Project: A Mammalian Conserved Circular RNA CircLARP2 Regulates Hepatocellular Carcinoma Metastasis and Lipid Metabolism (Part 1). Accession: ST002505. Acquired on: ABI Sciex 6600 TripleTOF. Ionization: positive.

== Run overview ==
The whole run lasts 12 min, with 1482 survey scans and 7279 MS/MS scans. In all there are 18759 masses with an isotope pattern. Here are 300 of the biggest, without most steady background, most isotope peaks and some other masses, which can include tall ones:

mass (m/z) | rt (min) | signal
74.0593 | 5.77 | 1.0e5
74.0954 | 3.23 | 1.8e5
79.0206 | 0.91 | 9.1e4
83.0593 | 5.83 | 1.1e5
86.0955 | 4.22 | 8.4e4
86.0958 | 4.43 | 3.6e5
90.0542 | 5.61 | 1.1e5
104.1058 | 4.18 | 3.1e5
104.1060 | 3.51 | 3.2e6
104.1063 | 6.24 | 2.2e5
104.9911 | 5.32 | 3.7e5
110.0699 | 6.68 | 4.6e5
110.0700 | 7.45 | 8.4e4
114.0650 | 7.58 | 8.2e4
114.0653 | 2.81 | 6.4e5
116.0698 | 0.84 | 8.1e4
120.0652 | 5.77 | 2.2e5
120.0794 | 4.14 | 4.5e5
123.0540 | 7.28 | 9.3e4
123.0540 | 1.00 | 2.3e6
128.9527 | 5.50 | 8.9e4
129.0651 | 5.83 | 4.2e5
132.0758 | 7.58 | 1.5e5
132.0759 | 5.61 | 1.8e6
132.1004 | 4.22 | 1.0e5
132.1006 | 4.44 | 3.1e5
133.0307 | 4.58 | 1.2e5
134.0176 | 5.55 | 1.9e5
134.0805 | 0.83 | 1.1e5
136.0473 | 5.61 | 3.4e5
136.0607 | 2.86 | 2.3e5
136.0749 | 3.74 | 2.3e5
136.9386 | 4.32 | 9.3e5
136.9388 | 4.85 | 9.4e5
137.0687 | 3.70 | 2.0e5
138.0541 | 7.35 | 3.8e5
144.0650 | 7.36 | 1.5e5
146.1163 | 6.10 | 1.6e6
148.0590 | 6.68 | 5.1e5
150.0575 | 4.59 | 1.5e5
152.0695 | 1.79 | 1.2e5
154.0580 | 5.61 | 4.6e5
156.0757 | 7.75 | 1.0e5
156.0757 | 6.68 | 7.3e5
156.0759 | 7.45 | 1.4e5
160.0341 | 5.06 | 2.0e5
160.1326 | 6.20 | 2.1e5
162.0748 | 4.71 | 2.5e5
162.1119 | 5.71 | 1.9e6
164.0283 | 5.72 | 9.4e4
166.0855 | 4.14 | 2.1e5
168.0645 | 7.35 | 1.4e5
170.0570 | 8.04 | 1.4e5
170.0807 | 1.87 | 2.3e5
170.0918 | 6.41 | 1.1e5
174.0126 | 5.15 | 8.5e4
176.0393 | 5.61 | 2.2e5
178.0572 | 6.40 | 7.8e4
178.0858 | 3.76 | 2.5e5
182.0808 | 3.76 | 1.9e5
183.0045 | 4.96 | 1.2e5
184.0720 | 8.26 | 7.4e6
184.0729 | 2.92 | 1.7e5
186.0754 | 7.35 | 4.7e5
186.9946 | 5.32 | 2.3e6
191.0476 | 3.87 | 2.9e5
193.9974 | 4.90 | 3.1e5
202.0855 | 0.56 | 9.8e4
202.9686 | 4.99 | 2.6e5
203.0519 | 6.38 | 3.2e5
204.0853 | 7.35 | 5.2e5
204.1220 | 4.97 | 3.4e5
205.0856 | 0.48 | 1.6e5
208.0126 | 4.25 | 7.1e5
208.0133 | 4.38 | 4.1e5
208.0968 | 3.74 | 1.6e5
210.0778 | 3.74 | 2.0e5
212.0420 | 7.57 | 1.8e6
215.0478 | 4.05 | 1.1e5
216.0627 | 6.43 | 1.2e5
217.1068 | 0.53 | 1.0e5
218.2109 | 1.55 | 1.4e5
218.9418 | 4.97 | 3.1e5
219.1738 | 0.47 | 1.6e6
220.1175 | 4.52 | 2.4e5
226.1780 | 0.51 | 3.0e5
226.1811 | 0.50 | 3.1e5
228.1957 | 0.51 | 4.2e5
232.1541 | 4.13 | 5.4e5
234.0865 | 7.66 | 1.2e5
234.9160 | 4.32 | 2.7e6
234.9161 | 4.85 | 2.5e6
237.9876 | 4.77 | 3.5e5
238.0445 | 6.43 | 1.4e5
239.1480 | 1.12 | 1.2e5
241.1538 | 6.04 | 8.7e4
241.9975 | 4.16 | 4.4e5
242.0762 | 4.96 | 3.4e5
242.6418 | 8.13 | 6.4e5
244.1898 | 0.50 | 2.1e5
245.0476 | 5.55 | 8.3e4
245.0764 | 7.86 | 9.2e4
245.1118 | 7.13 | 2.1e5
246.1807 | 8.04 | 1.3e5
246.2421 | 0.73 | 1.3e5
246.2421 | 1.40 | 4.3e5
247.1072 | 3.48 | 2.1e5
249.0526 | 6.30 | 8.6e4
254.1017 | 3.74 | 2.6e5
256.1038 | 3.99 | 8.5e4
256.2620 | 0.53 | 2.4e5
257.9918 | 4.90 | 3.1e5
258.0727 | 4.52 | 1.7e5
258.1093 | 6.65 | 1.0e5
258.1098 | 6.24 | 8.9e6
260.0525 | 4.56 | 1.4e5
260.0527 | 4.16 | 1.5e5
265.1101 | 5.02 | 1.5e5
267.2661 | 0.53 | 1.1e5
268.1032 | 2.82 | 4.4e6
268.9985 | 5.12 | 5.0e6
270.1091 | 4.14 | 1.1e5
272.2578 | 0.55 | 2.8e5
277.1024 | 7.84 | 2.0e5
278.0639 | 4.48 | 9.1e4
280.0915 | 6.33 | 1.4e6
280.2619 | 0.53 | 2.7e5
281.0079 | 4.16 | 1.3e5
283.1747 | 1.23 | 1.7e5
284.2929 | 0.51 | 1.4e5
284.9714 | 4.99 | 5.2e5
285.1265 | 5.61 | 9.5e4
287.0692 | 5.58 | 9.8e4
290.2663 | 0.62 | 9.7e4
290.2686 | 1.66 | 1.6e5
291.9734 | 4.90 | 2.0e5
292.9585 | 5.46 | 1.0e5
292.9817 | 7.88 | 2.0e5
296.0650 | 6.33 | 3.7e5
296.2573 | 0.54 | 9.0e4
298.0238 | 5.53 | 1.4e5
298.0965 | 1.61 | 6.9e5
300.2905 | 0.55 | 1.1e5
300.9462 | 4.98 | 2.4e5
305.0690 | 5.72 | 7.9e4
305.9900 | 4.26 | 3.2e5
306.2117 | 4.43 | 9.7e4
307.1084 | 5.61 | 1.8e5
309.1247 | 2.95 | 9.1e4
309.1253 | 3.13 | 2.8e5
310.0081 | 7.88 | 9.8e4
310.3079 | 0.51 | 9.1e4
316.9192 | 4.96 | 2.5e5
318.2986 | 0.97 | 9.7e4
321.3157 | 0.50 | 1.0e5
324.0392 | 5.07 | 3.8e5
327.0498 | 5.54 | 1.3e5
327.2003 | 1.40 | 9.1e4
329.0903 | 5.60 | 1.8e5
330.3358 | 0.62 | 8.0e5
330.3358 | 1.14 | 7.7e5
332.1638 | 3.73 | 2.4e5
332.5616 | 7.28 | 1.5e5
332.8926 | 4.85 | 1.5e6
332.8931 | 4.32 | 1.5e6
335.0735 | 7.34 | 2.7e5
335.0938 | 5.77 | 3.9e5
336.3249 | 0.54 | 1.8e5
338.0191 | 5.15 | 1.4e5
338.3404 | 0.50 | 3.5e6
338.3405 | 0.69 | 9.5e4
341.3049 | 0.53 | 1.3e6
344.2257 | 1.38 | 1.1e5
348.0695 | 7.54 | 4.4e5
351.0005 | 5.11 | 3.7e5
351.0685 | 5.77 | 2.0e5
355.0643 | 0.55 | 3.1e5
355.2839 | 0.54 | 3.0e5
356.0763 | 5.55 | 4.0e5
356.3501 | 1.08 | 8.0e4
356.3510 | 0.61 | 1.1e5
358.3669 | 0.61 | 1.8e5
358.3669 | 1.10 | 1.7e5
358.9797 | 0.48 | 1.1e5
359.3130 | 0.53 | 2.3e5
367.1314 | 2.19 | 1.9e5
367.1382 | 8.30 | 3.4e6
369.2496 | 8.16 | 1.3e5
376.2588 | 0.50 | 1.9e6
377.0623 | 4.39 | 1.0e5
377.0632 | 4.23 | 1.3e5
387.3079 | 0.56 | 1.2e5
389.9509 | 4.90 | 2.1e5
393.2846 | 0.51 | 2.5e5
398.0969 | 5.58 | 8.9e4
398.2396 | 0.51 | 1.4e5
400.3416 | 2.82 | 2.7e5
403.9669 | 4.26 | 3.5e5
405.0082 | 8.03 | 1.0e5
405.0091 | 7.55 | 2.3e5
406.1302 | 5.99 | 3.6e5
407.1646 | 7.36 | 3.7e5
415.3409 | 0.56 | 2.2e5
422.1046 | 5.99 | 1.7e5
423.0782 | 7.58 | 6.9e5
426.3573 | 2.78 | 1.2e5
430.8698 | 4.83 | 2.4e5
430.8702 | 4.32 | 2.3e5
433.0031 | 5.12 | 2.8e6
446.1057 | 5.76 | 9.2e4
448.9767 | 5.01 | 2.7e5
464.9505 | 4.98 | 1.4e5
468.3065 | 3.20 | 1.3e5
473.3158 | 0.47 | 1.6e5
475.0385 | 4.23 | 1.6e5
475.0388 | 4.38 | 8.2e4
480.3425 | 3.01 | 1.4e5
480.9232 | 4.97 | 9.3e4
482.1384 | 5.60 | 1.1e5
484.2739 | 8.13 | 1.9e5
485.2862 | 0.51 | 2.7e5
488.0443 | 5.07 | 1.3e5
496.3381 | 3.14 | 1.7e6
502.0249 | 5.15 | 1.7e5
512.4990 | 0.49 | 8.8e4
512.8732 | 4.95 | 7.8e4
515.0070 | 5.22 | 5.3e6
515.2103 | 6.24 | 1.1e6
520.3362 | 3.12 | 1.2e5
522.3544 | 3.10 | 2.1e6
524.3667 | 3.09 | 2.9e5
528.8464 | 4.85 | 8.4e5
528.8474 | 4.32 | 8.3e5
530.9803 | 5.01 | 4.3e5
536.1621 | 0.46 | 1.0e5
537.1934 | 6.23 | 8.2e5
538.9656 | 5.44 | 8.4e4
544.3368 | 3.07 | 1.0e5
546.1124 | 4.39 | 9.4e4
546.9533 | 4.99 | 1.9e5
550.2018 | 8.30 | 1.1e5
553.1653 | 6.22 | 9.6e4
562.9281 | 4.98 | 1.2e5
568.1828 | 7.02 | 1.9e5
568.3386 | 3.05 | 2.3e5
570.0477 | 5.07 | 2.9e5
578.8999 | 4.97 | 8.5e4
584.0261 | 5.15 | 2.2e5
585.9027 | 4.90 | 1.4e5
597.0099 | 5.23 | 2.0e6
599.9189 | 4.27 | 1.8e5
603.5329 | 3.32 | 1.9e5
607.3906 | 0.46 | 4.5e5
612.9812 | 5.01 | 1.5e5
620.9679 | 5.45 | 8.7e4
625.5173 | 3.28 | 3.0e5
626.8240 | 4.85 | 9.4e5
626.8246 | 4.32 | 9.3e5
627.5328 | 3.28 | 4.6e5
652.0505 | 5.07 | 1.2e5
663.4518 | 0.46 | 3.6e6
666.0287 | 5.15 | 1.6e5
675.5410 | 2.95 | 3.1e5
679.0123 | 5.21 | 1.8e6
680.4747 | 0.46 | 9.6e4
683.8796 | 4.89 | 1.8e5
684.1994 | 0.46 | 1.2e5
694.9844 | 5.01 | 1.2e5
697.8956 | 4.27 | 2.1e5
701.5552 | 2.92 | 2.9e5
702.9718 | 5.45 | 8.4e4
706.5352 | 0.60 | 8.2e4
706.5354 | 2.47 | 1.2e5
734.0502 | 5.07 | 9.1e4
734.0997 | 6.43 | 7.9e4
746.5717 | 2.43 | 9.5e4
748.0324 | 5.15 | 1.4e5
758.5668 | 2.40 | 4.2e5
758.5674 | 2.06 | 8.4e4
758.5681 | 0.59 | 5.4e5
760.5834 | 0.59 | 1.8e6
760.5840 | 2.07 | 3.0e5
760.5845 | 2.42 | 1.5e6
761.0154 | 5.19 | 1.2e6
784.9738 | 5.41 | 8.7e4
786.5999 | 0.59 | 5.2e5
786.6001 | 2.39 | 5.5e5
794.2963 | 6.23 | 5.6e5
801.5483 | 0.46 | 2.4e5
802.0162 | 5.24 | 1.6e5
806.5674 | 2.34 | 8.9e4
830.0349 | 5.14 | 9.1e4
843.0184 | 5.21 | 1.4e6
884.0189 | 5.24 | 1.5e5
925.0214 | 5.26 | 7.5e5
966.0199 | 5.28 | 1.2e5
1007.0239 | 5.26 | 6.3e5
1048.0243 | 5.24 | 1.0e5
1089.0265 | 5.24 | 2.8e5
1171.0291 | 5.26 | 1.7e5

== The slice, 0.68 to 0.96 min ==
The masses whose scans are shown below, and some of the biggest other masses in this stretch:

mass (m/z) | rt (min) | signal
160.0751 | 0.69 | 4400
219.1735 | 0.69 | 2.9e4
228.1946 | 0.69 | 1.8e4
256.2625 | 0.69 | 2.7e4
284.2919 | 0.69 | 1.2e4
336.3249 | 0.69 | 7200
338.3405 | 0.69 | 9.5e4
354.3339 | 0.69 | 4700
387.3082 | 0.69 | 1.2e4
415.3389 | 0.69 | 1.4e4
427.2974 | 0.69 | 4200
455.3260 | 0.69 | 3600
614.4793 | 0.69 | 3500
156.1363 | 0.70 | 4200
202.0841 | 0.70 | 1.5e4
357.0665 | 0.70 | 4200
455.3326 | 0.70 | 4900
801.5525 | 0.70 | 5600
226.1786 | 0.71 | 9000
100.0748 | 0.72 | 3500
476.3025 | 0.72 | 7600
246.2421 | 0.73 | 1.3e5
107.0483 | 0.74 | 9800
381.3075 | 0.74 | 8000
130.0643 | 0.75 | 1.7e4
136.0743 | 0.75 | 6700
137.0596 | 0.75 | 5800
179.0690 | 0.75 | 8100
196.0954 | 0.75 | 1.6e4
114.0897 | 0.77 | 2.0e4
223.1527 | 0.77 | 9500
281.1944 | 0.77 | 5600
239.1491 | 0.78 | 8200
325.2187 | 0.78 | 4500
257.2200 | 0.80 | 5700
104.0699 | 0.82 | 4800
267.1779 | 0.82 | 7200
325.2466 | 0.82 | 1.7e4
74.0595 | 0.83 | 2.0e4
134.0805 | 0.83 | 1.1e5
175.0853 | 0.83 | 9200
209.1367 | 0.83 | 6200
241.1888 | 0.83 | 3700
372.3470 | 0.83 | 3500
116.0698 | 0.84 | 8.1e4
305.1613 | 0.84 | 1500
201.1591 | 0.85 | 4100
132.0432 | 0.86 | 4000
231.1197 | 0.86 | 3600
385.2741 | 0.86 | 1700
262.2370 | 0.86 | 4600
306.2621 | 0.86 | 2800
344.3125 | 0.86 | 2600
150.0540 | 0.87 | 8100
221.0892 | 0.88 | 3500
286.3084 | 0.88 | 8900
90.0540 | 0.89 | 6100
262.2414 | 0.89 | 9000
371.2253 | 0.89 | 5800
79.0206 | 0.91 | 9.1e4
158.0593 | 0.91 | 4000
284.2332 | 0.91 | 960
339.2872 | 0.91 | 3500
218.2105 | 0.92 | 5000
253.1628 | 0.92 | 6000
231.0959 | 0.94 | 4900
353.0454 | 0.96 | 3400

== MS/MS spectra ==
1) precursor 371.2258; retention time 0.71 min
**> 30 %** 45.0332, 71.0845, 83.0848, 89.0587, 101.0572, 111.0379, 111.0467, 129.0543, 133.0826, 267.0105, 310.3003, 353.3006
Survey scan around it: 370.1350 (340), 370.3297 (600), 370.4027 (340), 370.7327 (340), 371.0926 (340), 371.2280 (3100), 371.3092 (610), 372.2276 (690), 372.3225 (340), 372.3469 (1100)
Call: Best ion formula, uncertain: C16H35O9+. Another ion of the same compound would help confirm this.
Fragment ions: m/z 45.0332 C2H5O+ | m/z 71.0845 C5H11+ | m/z 83.0848 C6H11+ | m/z 89.0587 C4H9O2+ | m/z 129.0543 C6H9O3+

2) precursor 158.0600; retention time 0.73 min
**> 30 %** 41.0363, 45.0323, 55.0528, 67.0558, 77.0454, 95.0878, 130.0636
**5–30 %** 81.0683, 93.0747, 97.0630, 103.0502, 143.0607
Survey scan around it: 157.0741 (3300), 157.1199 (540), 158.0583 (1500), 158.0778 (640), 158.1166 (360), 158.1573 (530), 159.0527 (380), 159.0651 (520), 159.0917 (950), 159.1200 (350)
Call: Low-mass fragments fit 55.0528 C4H7+. The spectrum may be mixed.

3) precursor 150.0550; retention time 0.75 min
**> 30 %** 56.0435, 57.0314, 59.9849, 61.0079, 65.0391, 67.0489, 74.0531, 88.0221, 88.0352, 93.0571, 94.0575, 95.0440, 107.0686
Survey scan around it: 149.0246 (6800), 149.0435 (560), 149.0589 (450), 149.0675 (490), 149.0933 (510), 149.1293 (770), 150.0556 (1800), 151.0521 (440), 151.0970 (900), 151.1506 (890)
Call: Ion formula C8H8NO2+; adduct and structure open. A better scan would help confirm this. Much of the strong signal is not assigned to this ion.

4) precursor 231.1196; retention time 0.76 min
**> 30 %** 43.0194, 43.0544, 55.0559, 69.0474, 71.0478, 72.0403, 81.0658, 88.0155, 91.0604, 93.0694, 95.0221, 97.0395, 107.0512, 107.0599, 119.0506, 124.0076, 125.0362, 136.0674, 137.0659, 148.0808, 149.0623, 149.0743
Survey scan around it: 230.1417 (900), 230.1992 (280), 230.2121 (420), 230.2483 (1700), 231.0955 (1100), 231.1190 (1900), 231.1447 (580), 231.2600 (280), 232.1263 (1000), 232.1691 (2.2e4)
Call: Ion formula C9H20NaO5+; adduct and structure open. Another ion of the same compound would help confirm this. Much of the strong signal is not assigned to this ion. The spectrum may be mixed.

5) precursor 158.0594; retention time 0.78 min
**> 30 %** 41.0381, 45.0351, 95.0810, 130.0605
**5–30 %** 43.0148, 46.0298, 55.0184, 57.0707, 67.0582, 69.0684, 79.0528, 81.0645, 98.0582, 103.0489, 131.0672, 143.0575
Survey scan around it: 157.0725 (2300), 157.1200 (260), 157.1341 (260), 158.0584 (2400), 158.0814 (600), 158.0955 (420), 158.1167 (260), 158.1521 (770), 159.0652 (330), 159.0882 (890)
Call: Ion formula C10H8NO+; adduct and structure open. A better scan would help confirm this. Much of the strong signal is not assigned to this ion.

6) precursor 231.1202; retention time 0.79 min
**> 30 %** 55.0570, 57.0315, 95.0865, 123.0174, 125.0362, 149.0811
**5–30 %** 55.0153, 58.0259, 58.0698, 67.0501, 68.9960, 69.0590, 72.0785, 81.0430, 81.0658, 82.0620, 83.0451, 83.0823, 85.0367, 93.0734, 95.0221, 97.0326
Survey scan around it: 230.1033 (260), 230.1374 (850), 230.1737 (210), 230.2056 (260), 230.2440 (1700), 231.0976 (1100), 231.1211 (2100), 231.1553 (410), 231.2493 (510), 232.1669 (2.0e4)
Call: Best ion formula, uncertain: C9H20NaO5+. Another ion of the same compound would help confirm this. Much of the strong signal is not assigned to this ion. The spectrum may be mixed.

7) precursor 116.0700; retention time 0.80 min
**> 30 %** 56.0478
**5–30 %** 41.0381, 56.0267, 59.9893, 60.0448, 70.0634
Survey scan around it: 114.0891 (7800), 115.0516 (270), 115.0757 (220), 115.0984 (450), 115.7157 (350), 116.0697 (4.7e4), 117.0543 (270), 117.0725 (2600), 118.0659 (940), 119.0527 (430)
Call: Ion formula C5H10NO2+; adduct and structure open. Another ion of the same compound would help confirm this. Much of the strong signal is not assigned to this ion.

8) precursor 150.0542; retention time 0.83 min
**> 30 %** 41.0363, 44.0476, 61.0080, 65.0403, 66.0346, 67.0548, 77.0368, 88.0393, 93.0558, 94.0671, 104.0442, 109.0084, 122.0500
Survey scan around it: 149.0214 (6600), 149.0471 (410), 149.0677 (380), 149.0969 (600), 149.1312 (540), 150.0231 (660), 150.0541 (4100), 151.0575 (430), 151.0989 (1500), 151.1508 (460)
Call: Ion formula C8H8NO2+; adduct and structure open. Much of the strong signal is not assigned to this ion.

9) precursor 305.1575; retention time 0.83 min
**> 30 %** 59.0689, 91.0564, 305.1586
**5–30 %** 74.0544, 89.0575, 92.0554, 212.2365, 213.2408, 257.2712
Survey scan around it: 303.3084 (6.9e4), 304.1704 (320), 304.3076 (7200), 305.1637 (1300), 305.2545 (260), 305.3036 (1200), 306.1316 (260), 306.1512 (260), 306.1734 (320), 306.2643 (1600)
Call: Best ion formula, uncertain: C12H26NaO7+. Another ion of the same compound would help confirm this.

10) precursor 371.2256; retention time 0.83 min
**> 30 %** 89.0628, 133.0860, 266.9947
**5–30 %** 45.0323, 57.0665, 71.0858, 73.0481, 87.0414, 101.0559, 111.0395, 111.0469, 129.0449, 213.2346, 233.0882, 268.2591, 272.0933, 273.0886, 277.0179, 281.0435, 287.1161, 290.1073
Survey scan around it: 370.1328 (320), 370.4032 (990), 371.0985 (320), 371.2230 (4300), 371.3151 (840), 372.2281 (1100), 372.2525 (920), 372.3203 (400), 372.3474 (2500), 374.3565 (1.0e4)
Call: Low-mass fragments fit 71.0858 C5H11+, 45.0323 C2H5O+.

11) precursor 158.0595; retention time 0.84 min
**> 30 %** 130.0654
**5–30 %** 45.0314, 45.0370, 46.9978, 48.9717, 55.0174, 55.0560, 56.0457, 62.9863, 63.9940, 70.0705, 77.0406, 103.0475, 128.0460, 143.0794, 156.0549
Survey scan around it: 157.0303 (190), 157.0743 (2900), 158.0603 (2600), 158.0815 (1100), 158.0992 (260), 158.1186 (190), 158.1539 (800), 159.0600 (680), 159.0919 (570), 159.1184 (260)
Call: Ion formula C10H8NO+; adduct and structure open. A better scan would help confirm this.
Fragment ions: m/z 55.0174 C3H3O+ | m/z 130.0654 C9H8N+ (loss of CO)

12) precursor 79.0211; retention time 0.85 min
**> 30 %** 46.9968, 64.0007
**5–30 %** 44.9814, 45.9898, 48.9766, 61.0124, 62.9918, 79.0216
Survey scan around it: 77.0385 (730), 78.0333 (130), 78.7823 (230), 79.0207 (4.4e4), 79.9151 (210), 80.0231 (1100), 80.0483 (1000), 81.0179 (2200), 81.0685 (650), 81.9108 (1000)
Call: Best ion formula, uncertain: C2H7OS+. A better scan would help confirm this. Much of the strong signal is not assigned to this ion.

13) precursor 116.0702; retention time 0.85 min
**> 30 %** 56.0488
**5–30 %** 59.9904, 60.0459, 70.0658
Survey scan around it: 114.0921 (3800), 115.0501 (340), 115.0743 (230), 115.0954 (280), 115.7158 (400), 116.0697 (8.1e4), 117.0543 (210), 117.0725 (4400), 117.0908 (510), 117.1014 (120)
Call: Likely formula C5H9NO2 ([M+H]+, ion C5H10NO2+).
Fragment ions: m/z 56.0488 C3H6N+ (loss of C2H4O2) | m/z 70.0658 C4H8N+ (loss of CH2O2)

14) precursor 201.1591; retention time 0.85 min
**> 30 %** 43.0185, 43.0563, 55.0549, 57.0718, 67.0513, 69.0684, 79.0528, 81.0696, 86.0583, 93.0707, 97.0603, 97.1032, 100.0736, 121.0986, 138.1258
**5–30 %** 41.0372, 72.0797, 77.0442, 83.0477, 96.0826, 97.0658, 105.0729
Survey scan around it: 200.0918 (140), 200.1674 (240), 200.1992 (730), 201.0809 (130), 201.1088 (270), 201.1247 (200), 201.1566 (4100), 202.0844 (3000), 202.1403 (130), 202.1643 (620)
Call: Best ion formula, uncertain: C10H21N2O2+. Another ion of the same compound would help confirm this.

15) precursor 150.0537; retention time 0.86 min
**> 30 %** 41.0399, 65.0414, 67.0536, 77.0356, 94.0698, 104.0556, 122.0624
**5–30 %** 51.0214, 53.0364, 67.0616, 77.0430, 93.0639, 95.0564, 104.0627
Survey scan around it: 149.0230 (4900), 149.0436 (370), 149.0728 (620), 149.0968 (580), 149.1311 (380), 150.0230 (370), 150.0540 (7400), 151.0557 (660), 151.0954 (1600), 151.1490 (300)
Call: Best ion formula, uncertain: C8H8NO2+. Much of the strong signal is not assigned to this ion.

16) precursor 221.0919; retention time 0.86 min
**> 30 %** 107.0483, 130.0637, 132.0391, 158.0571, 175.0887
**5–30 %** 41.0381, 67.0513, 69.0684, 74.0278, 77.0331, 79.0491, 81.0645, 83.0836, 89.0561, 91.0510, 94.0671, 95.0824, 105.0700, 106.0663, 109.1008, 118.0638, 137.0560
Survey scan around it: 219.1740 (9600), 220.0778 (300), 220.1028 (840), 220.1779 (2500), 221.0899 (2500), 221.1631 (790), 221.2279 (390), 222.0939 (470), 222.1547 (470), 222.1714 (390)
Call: Best ion formula, uncertain: C11H13N2O3+. This spectrum alone may not be enough to confirm it.

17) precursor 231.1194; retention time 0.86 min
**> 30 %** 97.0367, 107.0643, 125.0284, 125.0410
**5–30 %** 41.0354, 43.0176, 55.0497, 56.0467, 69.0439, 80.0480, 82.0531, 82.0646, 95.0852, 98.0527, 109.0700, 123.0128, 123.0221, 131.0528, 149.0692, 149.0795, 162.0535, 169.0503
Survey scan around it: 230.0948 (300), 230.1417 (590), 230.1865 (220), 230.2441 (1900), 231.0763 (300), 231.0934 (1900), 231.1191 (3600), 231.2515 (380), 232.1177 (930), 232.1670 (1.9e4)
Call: Low-mass fragments fit 69.0439 C3H5N2+.

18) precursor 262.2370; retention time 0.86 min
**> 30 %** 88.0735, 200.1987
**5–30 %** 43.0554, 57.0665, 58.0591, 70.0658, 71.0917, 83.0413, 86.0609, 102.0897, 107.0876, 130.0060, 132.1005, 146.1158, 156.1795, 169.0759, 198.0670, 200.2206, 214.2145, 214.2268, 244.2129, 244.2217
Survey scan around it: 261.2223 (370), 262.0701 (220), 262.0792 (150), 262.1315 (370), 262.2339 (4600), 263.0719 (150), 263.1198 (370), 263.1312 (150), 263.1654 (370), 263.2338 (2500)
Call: Ion formula C14H32NO3+; adduct and structure open. A better scan would help confirm this. Much of the strong signal is not assigned to this ion.

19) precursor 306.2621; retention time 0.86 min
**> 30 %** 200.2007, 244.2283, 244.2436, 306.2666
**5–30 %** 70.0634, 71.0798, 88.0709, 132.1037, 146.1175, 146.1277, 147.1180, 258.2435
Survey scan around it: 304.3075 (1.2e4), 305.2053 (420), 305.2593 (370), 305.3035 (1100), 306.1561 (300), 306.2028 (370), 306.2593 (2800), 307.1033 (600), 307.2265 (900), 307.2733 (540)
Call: [M+H]+ of C16H35NO4; best candidate, uncertain: 2-[2-[2-(2-hydroxyethoxy)ethyl-octylamino]ethoxy]ethanol, CCCCCCCCN(CCOCCO)CCOCCO. A better scan would help confirm this.
Fragment ions: m/z 146.1175 C7H16NO2+ | m/z 200.2007 C12H26NO+ | m/z 244.2283 C14H30NO2+ (loss of C2H6O2) | m/z 258.2435 C15H32NO2+ (loss of CH4O2) | m/z 306.2666 C16H36NO4+ precursor
Ranked candidates for C16H35NO4 [M+H]+: 2-[2-[2-(2-hydroxyethoxy)ethyl-octylamino]ethoxy]ethanol, CCCCCCCCN(CCOCCO)CCOCCO, p=0.54 | other, p=0.46

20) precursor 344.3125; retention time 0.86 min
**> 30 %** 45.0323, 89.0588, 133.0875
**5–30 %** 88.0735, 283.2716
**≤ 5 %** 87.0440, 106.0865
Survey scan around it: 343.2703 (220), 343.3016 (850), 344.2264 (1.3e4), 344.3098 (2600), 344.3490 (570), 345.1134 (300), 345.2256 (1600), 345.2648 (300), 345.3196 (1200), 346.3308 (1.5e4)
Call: Best ion formula, uncertain: C20H42NO3+. This spectrum alone may not be enough to confirm it. The spectrum may be mixed.
Fragment ions: m/z 45.0323 C2H5O+ | m/z 87.0440 C4H7O2+ | m/z 106.0865 C4H12NO2+

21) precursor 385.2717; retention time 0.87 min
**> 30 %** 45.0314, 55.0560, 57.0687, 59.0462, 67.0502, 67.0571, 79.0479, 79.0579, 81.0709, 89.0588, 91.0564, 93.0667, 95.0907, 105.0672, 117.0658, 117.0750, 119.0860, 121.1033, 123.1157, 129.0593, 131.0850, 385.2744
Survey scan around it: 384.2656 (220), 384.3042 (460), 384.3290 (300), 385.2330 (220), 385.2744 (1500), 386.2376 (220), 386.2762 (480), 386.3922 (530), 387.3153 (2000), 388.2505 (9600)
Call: Best ion formula, uncertain: C25H37O3+. This spectrum alone may not be enough to confirm it. Much of the strong signal is not assigned to this ion.

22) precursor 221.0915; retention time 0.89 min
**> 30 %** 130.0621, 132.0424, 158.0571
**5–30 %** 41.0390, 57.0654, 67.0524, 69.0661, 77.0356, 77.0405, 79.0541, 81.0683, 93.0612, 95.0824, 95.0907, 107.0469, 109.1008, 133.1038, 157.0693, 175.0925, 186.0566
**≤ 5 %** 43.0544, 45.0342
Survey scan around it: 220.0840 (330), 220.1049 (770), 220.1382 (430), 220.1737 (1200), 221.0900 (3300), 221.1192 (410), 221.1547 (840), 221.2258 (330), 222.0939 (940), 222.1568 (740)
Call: Ion formula C11H13N2O3+; adduct and structure open. A better scan would help confirm this. Much of the strong signal is not assigned to this ion.

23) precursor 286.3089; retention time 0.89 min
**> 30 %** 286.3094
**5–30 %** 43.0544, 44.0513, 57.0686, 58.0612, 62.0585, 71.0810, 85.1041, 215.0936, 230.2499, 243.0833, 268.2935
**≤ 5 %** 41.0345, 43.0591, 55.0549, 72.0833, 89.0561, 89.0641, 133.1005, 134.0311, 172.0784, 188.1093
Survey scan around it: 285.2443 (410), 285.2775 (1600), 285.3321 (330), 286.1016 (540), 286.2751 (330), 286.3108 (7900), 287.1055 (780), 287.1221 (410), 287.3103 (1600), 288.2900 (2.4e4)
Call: Best ion formula, uncertain: C18H40NO+.

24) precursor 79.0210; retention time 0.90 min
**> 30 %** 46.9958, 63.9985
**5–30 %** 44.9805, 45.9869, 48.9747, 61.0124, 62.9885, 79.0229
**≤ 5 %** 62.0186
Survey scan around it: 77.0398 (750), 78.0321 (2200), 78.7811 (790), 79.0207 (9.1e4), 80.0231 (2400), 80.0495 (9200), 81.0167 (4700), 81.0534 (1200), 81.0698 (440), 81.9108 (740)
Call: Ion formula C2H7OS+; adduct and structure open. Class: Sulfoxides.
Fragment ions: m/z 44.9805 CHS+ | m/z 46.9958 CH3S+ (loss of CH4O) | m/z 48.9747 HOS+ (loss of C2H6) | m/z 62.9885 CH3OS+ (loss of CH4)

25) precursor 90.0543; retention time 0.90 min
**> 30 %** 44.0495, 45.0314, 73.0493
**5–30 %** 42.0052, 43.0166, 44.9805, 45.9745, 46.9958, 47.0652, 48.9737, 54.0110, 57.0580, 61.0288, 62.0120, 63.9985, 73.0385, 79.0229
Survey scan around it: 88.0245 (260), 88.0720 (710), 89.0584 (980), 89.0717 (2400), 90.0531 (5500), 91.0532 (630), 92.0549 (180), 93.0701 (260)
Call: Best ion formula, uncertain: C3H8NO2+. Much of the strong signal is not assigned to this ion.

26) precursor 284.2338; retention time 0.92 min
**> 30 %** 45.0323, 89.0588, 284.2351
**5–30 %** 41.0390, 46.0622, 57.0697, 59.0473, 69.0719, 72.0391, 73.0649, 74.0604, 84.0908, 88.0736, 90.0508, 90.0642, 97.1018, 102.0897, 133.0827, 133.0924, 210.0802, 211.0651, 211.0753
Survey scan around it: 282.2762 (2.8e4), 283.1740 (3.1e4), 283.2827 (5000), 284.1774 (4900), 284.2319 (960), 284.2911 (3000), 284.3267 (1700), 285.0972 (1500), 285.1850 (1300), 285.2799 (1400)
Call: Low-mass fragments fit 97.1018 C7H13+, 89.0588 C4H9O2+, 74.0604 C3H8NO+, 57.0697 C4H9+, 45.0323 C2H5O+, 41.0390 C3H5+. Possible markers: 89.0588 (polyethylene glycol unit). The spectrum may be mixed.

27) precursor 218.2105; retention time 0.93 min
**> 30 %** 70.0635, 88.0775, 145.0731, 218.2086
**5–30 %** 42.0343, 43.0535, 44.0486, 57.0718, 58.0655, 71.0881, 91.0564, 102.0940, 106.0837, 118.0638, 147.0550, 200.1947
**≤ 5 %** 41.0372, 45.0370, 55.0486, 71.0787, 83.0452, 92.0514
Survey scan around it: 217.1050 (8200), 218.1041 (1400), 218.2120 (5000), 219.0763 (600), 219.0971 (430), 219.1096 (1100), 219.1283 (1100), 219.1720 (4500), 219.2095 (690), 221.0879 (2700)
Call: Best ion formula, uncertain: C12H28NO2+. A better scan would help confirm this. Much of the strong signal is not assigned to this ion.

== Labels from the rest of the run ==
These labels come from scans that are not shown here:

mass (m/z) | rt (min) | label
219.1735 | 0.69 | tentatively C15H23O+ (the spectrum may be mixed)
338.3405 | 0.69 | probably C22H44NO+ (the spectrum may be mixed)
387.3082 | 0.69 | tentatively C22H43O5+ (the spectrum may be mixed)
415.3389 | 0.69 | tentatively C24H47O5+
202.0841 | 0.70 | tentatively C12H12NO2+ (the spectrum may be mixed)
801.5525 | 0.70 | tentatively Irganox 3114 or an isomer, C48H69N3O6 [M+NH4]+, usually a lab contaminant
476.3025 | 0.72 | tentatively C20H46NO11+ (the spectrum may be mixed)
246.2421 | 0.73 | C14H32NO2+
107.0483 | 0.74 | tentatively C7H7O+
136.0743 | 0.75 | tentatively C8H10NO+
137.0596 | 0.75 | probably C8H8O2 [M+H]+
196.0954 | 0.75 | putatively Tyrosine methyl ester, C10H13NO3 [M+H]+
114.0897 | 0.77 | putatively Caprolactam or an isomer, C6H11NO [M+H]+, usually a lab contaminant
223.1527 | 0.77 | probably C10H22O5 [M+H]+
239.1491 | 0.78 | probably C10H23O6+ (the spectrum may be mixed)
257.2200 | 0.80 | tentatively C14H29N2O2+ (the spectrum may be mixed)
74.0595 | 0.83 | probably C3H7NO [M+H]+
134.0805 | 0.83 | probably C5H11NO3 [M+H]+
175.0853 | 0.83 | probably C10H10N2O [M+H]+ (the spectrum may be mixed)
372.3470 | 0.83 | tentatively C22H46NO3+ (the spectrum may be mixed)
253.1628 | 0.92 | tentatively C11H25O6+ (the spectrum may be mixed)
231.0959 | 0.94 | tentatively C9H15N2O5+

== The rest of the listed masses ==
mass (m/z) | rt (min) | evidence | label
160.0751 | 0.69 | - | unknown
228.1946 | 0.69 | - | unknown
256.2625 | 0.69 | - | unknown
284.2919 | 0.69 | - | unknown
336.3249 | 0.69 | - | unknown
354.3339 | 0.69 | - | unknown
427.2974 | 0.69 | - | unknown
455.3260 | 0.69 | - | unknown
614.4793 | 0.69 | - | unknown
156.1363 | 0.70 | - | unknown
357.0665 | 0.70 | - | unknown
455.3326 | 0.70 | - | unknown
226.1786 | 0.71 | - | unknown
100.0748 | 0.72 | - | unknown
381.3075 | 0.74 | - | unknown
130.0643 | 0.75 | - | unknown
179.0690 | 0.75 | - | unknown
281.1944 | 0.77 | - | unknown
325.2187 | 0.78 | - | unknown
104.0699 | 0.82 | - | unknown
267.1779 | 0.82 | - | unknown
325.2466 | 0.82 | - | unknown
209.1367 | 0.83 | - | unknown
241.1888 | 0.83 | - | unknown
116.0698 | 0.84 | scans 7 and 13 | probably C5H9NO2 [M+H]+
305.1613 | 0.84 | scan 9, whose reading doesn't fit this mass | unknown
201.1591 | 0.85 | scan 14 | tentatively C10H21N2O2+
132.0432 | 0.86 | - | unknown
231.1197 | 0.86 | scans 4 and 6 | probably C9H20NaO5+ (the spectrum may be mixed)
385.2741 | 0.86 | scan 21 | tentatively C25H37O3+ (the spectrum may be mixed)
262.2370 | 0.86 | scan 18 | probably C14H32NO3+ (the spectrum may be mixed)
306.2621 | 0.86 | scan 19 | tentatively 2-[2-[2-(2-hydroxyethoxy)ethyl-octylamino]ethoxy]ethanol, C16H35NO4 [M+H]+, usually a lab contaminant
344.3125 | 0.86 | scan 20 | tentatively C20H42NO3+ (the spectrum may be mixed)
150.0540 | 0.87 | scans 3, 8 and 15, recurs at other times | probably C8H8NO2+ (the spectrum may be mixed) (perhaps background, or a peak's tail)
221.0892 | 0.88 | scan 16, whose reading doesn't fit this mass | unknown
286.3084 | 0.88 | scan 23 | tentatively C18H40NO+
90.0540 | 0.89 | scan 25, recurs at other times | tentatively C3H8NO2+ (the spectrum may be mixed) (perhaps background, or a peak's tail)
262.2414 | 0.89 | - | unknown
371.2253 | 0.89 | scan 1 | tentatively C16H35O9+
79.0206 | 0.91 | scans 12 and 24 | tentatively C2H7OS+ (the spectrum may be mixed)
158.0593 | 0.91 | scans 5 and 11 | probably C10H8NO+ (the spectrum may be mixed)
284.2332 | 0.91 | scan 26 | unknown
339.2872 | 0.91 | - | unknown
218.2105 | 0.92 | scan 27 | tentatively C12H28NO2+ (the spectrum may be mixed)
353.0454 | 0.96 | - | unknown